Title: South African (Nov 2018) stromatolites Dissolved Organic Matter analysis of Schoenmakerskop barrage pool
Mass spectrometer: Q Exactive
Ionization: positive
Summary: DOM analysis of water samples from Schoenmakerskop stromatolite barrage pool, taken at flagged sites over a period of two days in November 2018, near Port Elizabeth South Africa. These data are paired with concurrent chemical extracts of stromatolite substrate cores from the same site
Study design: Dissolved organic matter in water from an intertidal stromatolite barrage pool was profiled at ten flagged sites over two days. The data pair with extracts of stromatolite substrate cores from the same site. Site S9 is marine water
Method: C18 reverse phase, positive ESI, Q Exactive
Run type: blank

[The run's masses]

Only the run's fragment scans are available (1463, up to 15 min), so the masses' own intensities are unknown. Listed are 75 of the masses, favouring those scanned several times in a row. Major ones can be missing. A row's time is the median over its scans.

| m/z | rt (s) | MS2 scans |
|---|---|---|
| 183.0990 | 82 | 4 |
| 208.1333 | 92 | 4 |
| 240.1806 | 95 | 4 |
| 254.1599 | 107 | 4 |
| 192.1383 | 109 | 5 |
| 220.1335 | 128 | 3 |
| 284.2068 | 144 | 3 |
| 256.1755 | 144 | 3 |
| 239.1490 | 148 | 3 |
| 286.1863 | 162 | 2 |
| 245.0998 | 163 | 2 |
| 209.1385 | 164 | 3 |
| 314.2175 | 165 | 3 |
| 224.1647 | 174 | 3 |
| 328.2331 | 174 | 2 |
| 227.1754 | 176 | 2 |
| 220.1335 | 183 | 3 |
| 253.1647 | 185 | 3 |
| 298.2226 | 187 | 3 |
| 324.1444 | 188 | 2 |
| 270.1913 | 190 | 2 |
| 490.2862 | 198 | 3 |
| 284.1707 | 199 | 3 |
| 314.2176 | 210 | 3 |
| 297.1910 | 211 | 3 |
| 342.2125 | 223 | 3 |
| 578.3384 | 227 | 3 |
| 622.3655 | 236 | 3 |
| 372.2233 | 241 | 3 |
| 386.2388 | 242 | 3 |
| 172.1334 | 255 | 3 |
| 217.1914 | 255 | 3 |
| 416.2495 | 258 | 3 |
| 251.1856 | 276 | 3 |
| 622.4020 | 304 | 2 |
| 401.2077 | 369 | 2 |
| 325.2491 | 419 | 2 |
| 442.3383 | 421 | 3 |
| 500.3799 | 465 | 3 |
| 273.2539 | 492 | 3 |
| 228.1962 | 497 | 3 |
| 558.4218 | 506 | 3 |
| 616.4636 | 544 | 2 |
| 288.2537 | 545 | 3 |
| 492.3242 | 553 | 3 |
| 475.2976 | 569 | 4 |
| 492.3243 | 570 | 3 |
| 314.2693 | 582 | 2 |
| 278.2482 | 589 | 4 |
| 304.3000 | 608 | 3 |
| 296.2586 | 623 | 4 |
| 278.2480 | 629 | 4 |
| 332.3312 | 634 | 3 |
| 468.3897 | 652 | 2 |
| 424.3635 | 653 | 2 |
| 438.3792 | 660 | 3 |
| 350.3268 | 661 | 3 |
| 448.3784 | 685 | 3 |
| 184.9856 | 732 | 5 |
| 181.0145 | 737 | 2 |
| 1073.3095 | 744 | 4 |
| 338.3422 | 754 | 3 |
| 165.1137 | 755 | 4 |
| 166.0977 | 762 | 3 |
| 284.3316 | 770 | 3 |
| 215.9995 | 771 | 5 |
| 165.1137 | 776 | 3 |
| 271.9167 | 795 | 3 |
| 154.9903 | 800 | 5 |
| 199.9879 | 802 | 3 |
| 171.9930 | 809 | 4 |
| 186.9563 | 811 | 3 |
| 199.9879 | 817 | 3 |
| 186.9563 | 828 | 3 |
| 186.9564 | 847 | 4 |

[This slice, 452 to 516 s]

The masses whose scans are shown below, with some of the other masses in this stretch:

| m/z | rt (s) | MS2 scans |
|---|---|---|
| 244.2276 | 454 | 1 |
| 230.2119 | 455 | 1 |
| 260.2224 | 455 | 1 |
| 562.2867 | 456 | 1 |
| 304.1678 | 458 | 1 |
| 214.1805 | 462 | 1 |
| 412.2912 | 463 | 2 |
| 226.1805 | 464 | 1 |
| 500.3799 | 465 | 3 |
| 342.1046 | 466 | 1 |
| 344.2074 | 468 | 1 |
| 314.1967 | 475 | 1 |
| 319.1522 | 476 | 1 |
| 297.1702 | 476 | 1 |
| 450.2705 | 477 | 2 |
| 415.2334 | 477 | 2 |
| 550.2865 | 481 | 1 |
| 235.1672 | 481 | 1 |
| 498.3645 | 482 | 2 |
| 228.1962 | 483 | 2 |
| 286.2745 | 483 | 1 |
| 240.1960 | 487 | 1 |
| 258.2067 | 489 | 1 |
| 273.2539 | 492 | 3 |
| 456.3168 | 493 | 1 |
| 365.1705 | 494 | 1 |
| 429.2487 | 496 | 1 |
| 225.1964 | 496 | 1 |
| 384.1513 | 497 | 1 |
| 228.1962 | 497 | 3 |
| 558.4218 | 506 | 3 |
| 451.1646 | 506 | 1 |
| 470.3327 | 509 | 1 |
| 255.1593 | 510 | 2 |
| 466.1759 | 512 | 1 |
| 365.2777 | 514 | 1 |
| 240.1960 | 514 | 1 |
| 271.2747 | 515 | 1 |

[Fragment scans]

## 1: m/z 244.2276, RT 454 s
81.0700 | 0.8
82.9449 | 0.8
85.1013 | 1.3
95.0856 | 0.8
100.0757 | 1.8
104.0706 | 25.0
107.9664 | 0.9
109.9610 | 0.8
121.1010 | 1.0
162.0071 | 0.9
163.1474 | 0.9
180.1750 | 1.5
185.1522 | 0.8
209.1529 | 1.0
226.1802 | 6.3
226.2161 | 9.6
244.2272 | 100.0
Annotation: Ion C14H30NO2+, likely [M+H]+ of C14H29NO2; structure open. Confidence 0.92.
Possible structures for C14H29NO2 [M+H]+ (probability): CCCCCCCCC(C)NCCCC(=O)O (0.16); not listed (0.84)
Annotated peaks: 85.1013: C6H13+; 100.0757: C5H10NO+; 104.0706: C4H10NO2+; 180.1750: C12H22N+; 226.2161: C14H28NO+ loss of H2O; 244.2272: C14H30NO2+ (precursor)

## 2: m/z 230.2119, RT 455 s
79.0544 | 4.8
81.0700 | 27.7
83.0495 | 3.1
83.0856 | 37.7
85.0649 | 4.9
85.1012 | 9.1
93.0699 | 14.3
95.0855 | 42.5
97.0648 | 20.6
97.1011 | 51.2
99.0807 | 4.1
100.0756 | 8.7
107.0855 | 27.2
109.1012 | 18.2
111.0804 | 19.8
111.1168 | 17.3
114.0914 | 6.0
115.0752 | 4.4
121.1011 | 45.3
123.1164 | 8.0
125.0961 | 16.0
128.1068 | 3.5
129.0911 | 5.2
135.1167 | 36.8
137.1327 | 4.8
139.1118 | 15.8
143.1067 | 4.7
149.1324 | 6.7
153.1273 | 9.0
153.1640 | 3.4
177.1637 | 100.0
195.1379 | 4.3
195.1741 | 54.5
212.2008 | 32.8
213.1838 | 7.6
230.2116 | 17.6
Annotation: Composition C13H28NO2+; not identified further. Confidence 0.99.
Annotated peaks: 79.0544: C6H7+; 81.0700: C6H9+; 83.0856: C6H11+; 85.0649: C5H9O+; 85.1012: C6H13+; 93.0699: C7H9+; 95.0855: C7H11+; 97.0648: C6H9O+; 97.1011: C7H13+; 99.0807: C6H11O+; 100.0756: C5H10NO+; 107.0855: C8H11+; 109.1012: C8H13+; 111.0804: C7H11O+; 111.1168: C8H15+; 114.0914: C6H12NO+; 115.0752: C6H11O2+; 121.1011: C9H13+; 123.1164: C9H15+; 125.0961: C8H13O+; 129.0911: C7H13O2+; 135.1167: C10H15+; 137.1327: C10H17+; 143.1067: C8H15O2+ loss of C5H13N; 149.1324: C11H17+; 153.1273: C10H17O+; 177.1637: C13H21+ loss of 2 H2O + NH3; 195.1741: C13H23O+ loss of H2O + NH3; 212.2008: C13H26NO+ loss of H2O; 230.2116: C13H28NO2+ (precursor)

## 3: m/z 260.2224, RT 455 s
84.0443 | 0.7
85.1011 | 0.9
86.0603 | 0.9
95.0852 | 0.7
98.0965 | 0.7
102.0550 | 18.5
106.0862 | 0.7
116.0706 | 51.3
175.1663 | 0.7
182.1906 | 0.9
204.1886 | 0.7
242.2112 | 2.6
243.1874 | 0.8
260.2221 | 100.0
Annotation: Ion C14H30NO3+, likely [M+H]+ of C14H29NO3; structure open. Confidence 0.90.
Annotated peaks: 102.0550: C4H8NO2+; 116.0706: C5H10NO2+; 242.2112: C14H28NO2+ loss of H2O; 260.2221: C14H30NO3+ (precursor)

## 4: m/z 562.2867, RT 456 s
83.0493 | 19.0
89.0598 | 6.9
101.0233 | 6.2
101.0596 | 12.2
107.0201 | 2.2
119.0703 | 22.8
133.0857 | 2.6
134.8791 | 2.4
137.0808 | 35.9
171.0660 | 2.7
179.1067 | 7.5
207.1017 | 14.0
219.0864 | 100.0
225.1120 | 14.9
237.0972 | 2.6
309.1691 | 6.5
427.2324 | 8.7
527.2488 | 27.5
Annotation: Ion C26H44NO12+, likely [M+NH4]+ of C26H40O12; structure open. Confidence 0.92.
Annotated peaks: 83.0493: C5H7O+; 89.0598: C4H9O2+; 101.0233: C4H5O3+; 101.0596: C5H9O2+; 119.0703: C5H11O3+; 137.0808: C5H13O4+; 179.1067: C11H15O2+; 207.1017: C12H15O3+; 219.0864: C9H15O6+; 225.1120: C12H17O4+; 309.1691: C17H25O5+; 427.2324: C22H35O8+; 527.2488: C26H39O11+ loss of H2O + NH3

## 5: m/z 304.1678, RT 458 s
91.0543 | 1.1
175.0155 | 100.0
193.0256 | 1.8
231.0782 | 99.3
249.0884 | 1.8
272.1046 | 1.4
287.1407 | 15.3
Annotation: Ion C14H27NO4P+, likely [M+NH4]+ of C14H23O4P; structure open. Confidence 0.97.
Possible structures for C14H23O4P [M+NH4]+ (probability): dibutyl phenyl phosphate, CCCCOP(=O)(OCCCC)Oc1ccccc1 (0.10); (2,4-ditert-butylphenyl) dihydrogen phosphate, CC(C)(C)c1ccc(OP(=O)(O)O)c(C(C)(C)C)c1 (0.09); (3,5-ditert-butylphenyl) dihydrogen phosphate, CC(C)(C)c1cc(OP(=O)(O)O)cc(C(C)(C)C)c1 (0.05); not listed (0.76)
Annotated peaks: 175.0155: C6H8O4P+; 231.0782: C10H16O4P+ loss of C4H11N; 287.1407: C14H24O4P+ loss of NH3

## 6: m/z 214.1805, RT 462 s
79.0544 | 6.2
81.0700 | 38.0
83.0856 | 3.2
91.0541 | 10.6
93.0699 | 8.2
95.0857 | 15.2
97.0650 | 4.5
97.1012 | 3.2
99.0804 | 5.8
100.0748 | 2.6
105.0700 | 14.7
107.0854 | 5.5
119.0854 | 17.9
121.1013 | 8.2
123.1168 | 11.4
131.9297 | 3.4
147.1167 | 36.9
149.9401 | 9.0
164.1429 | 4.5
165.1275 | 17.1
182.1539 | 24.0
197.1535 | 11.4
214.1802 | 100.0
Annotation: Composition C12H24NO2+; not identified further. Confidence 1.00.
Annotated peaks: 79.0544: C6H7+; 81.0700: C6H9+; 83.0856: C6H11+; 91.0541: C7H7+; 93.0699: C7H9+; 95.0857: C7H11+; 97.0650: C6H9O+; 97.1012: C7H13+; 99.0804: C6H11O+; 100.0748: C5H10NO+; 105.0700: C8H9+; 107.0854: C8H11+; 119.0854: C9H11+; 121.1013: C9H13+; 123.1168: C9H15+ loss of C3H9NO2; 147.1167: C11H15+; 164.1429: C11H18N+; 165.1275: C11H17O+; 182.1539: C11H20NO+ loss of CH4O; 197.1535: C12H21O2+ loss of NH3; 214.1802: C12H24NO2+ (precursor)

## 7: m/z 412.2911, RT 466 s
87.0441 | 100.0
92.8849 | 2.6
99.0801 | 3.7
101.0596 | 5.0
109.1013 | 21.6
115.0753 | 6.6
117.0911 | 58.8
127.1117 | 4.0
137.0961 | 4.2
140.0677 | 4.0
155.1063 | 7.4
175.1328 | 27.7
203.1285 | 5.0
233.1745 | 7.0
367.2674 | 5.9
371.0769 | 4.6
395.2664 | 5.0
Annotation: Ion C19H42NO8+, likely [M+NH4]+ of C19H38O8; structure open. Confidence 0.95.
Possible structures for C19H38O8 [M+NH4]+ (probability): CC(O)COC(C)COC(C)COC(C)COC(C)COC(C)COC=O (in silico) (0.14); CC(COC(C)COC(C)COC(C)COC(C)COC(C)CO)OC=O (in silico) (0.06); not listed (0.80)
Annotated peaks: 87.0441: C4H7O2+; 101.0596: C5H9O2+; 109.1013: C8H13+; 115.0753: C6H11O2+; 117.0911: C6H13O2+; 137.0961: C9H13O+; 155.1063: C9H15O2+; 175.1328: C9H19O3+; 203.1285: C10H19O4+; 233.1745: C12H25O4+

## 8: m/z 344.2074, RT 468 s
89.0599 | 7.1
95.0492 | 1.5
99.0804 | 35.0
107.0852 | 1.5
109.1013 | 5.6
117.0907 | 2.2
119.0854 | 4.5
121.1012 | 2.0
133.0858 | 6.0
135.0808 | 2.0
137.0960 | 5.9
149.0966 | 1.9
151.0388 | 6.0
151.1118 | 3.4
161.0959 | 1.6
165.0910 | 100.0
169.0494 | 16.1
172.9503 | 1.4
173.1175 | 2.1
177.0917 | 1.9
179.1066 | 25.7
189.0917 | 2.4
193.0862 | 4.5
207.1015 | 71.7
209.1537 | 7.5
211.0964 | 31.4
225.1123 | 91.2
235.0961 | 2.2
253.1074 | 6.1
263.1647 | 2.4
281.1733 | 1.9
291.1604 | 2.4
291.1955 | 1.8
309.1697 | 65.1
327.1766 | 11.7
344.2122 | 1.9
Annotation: Ion C17H30NO6+, likely [M+NH4]+ of C17H26O6; structure open. Confidence 0.99.
Annotated peaks: 89.0599: C4H9O2+; 99.0804: C6H11O+; 109.1013: C8H13+; 119.0854: C9H11+; 133.0858: C6H13O3+; 137.0960: C9H13O+; 151.0388: C8H7O3+; 165.0910: C10H13O2+; 169.0494: C8H9O4+; 179.1066: C11H15O2+; 209.1537: C13H21O2+; 211.0964: C11H15O4+; 225.1123: C12H17O4+; 309.1697: C17H25O5+ loss of H2O + NH3

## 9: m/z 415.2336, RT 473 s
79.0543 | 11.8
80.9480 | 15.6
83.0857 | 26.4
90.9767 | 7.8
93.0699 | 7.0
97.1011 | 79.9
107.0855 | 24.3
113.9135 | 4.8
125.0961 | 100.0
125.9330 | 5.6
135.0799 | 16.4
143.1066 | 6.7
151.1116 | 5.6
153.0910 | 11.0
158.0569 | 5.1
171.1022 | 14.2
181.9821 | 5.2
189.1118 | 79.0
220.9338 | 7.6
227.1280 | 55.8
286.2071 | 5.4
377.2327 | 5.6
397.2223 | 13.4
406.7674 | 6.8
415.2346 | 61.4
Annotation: Composition C21H35O8+; not identified further. Confidence 0.94.
Annotated peaks: 79.0543: C6H7+; 83.0857: C6H11+; 93.0699: C7H9+; 97.1011: C7H13+; 107.0855: C8H11+; 125.0961: C8H13O+; 135.0799: C9H11O+; 143.1066: C8H15O2+; 151.1116: C10H15O+; 153.0910: C9H13O2+; 171.1022: C9H15O3+; 189.1118: C9H17O4+; 227.1280: C12H19O4+; 397.2223: C21H33O7+ loss of H2O; 415.2346: C21H35O8+ (precursor)

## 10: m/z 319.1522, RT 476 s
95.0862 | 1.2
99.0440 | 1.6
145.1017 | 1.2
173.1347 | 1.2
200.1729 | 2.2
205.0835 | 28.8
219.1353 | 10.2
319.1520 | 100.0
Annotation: Composition C16H24NaO5+; not identified further. Another ion of the same compound would help confirm this. Confidence 0.91.
Annotated peaks: 95.0862: C7H11+; 99.0440: C5H7O2+; 145.1017: C11H13+; 205.0835: C10H14NaO3+; 219.1353: C12H20NaO2+; 319.1520: C16H24NaO5+ (precursor)

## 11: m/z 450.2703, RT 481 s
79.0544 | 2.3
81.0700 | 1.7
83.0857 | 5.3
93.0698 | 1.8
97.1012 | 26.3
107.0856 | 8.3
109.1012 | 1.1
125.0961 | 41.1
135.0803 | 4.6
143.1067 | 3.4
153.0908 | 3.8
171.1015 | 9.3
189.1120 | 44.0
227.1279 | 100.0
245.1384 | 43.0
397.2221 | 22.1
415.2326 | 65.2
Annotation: Tentative composition C21H40NO9+.
Annotated peaks: 83.0857: C6H11+; 97.1012: C7H13+; 107.0856: C8H11+; 125.0961: C8H13O+; 135.0803: C9H11O+; 171.1015: C9H15O3+; 189.1120: C9H17O4+; 227.1279: C12H19O4+; 245.1384: C12H21O5+; 397.2221: C21H33O7+ loss of 2 H2O + NH3; 415.2326: C21H35O8+ loss of H2O + NH3

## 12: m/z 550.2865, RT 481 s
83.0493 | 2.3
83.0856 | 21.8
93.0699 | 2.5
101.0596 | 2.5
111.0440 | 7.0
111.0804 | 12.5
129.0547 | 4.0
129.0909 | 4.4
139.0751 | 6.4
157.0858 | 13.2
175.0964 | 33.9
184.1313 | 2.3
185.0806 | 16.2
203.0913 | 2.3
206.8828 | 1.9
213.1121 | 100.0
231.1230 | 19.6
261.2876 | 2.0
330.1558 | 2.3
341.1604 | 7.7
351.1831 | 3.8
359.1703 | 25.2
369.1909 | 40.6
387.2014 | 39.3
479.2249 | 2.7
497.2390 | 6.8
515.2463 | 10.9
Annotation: Ion C25H44NO12+; neutral C25H40O12, RDBE 6; structure open.
Annotated peaks: 83.0856: C6H11+; 111.0440: C6H7O2+; 111.0804: C7H11O+; 129.0547: C6H9O3+; 129.0909: C7H13O2+; 139.0751: C8H11O2+; 157.0858: C8H13O3+; 175.0964: C8H15O4+; 185.0806: C9H13O4+; 213.1121: C11H17O4+; 231.1230: C11H19O5+; 341.1604: C17H25O7+; 359.1703: C17H27O8+; 369.1909: C19H29O7+; 387.2014: C19H31O8+; 497.2390: C25H37O10+ loss of 2 H2O + NH3

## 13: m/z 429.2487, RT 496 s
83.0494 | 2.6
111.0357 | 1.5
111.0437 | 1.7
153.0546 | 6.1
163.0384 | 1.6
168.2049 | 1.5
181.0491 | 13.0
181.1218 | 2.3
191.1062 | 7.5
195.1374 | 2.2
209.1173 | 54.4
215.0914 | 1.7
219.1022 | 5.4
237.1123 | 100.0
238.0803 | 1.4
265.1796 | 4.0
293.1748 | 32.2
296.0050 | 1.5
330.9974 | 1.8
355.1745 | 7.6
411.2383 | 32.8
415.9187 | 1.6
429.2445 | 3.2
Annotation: Composition C22H37O8+; not identified further. Confidence 0.98.
Annotated peaks: 153.0546: C8H9O3+; 181.0491: C9H9O4+; 191.1062: C12H15O2+; 209.1173: C12H17O3+; 219.1022: C13H15O3+; 237.1123: C13H17O4+; 293.1748: C17H25O4+; 355.1745: C18H27O7+ loss of C4H10O; 411.2383: C22H35O7+ loss of H2O; 429.2445: C22H37O8+ (precursor)

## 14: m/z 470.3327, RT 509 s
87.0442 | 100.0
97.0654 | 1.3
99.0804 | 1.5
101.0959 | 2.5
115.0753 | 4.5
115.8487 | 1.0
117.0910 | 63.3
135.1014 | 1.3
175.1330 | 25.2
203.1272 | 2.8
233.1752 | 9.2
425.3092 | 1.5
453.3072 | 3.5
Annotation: Ion C22H48NO9+, likely [M+NH4]+ of C22H44O9; structure open. Confidence 0.97.
Annotated peaks: 87.0442: C4H7O2+; 115.0753: C6H11O2+; 117.0910: C6H13O2+; 175.1330: C9H19O3+; 233.1752: C12H25O4+

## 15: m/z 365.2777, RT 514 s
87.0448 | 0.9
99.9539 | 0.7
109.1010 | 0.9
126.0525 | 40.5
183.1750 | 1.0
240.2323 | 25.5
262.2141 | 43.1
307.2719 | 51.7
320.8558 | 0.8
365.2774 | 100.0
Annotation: [M+Na]+ of C19H38N2O3: Lauramidopropyl betaine, CCCCCCCCCCCC(=O)NCCC[N+](C)(C)CC(=O)[O-], or an isomer much like it. Confidence 0.94. Likely class: Carboxylic acids and derivatives.
Annotated peaks: 126.0525: C4H9NNaO2+; 240.2323: C15H30NO+; 262.2141: C15H29NNaO+; 307.2719: C17H36N2NaO+ loss of C2H2O2; 365.2774: C19H38N2NaO3+ (precursor)

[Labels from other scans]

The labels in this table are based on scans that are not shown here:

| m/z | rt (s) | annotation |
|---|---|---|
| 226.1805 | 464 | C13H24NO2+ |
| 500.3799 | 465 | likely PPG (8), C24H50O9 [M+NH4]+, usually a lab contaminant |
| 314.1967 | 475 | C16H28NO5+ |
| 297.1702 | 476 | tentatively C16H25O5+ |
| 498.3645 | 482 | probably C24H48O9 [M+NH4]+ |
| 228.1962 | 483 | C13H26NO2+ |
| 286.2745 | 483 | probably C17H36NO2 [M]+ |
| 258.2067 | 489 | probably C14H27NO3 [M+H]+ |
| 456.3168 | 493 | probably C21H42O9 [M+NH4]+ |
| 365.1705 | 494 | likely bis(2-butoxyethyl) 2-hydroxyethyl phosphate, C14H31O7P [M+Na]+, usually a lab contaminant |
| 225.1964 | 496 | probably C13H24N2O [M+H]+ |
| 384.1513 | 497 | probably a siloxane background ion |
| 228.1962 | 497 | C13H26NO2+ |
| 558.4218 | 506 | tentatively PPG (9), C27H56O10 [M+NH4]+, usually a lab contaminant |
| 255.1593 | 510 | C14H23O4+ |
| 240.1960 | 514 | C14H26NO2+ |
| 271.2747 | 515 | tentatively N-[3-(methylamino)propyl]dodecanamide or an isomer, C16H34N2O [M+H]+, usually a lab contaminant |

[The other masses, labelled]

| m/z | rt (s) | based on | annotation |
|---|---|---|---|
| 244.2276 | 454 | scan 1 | probably C14H29NO2 [M+H]+ |
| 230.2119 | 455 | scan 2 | C13H28NO2+ |
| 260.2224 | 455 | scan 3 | probably C14H29NO3 [M+H]+ |
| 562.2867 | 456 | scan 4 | probably C26H40O12 [M+NH4]+ |
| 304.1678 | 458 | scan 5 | probably C14H23O4P [M+NH4]+ |
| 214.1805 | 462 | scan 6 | C12H24NO2+ |
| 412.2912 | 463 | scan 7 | probably C19H38O8 [M+NH4]+ |
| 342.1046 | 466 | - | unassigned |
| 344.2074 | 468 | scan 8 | probably C17H26O6 [M+NH4]+ |
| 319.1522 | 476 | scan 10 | probably C16H24NaO5+ |
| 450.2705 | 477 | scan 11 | tentatively C21H40NO9+ |
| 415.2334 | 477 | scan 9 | C21H35O8+ |
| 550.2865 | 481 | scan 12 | C25H44NO12+ |
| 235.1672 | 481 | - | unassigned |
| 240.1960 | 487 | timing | probably [M+H-H2O]+ of the molecule that gives 258.2067 (C14H27NO3) |
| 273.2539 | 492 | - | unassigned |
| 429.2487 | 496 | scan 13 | C22H37O8+ |
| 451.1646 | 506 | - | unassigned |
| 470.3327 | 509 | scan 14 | probably C22H44O9 [M+NH4]+ |
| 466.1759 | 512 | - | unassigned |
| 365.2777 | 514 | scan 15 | Lauramidopropyl betaine or an isomer, C19H38N2O3 [M+Na]+, usually a lab contaminant |

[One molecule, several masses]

- At 489 s, 2 masses probably come from one molecule, C14H27NO3: 258.2067 [M+H]+ and 240.1960 [M+H-H2O]+.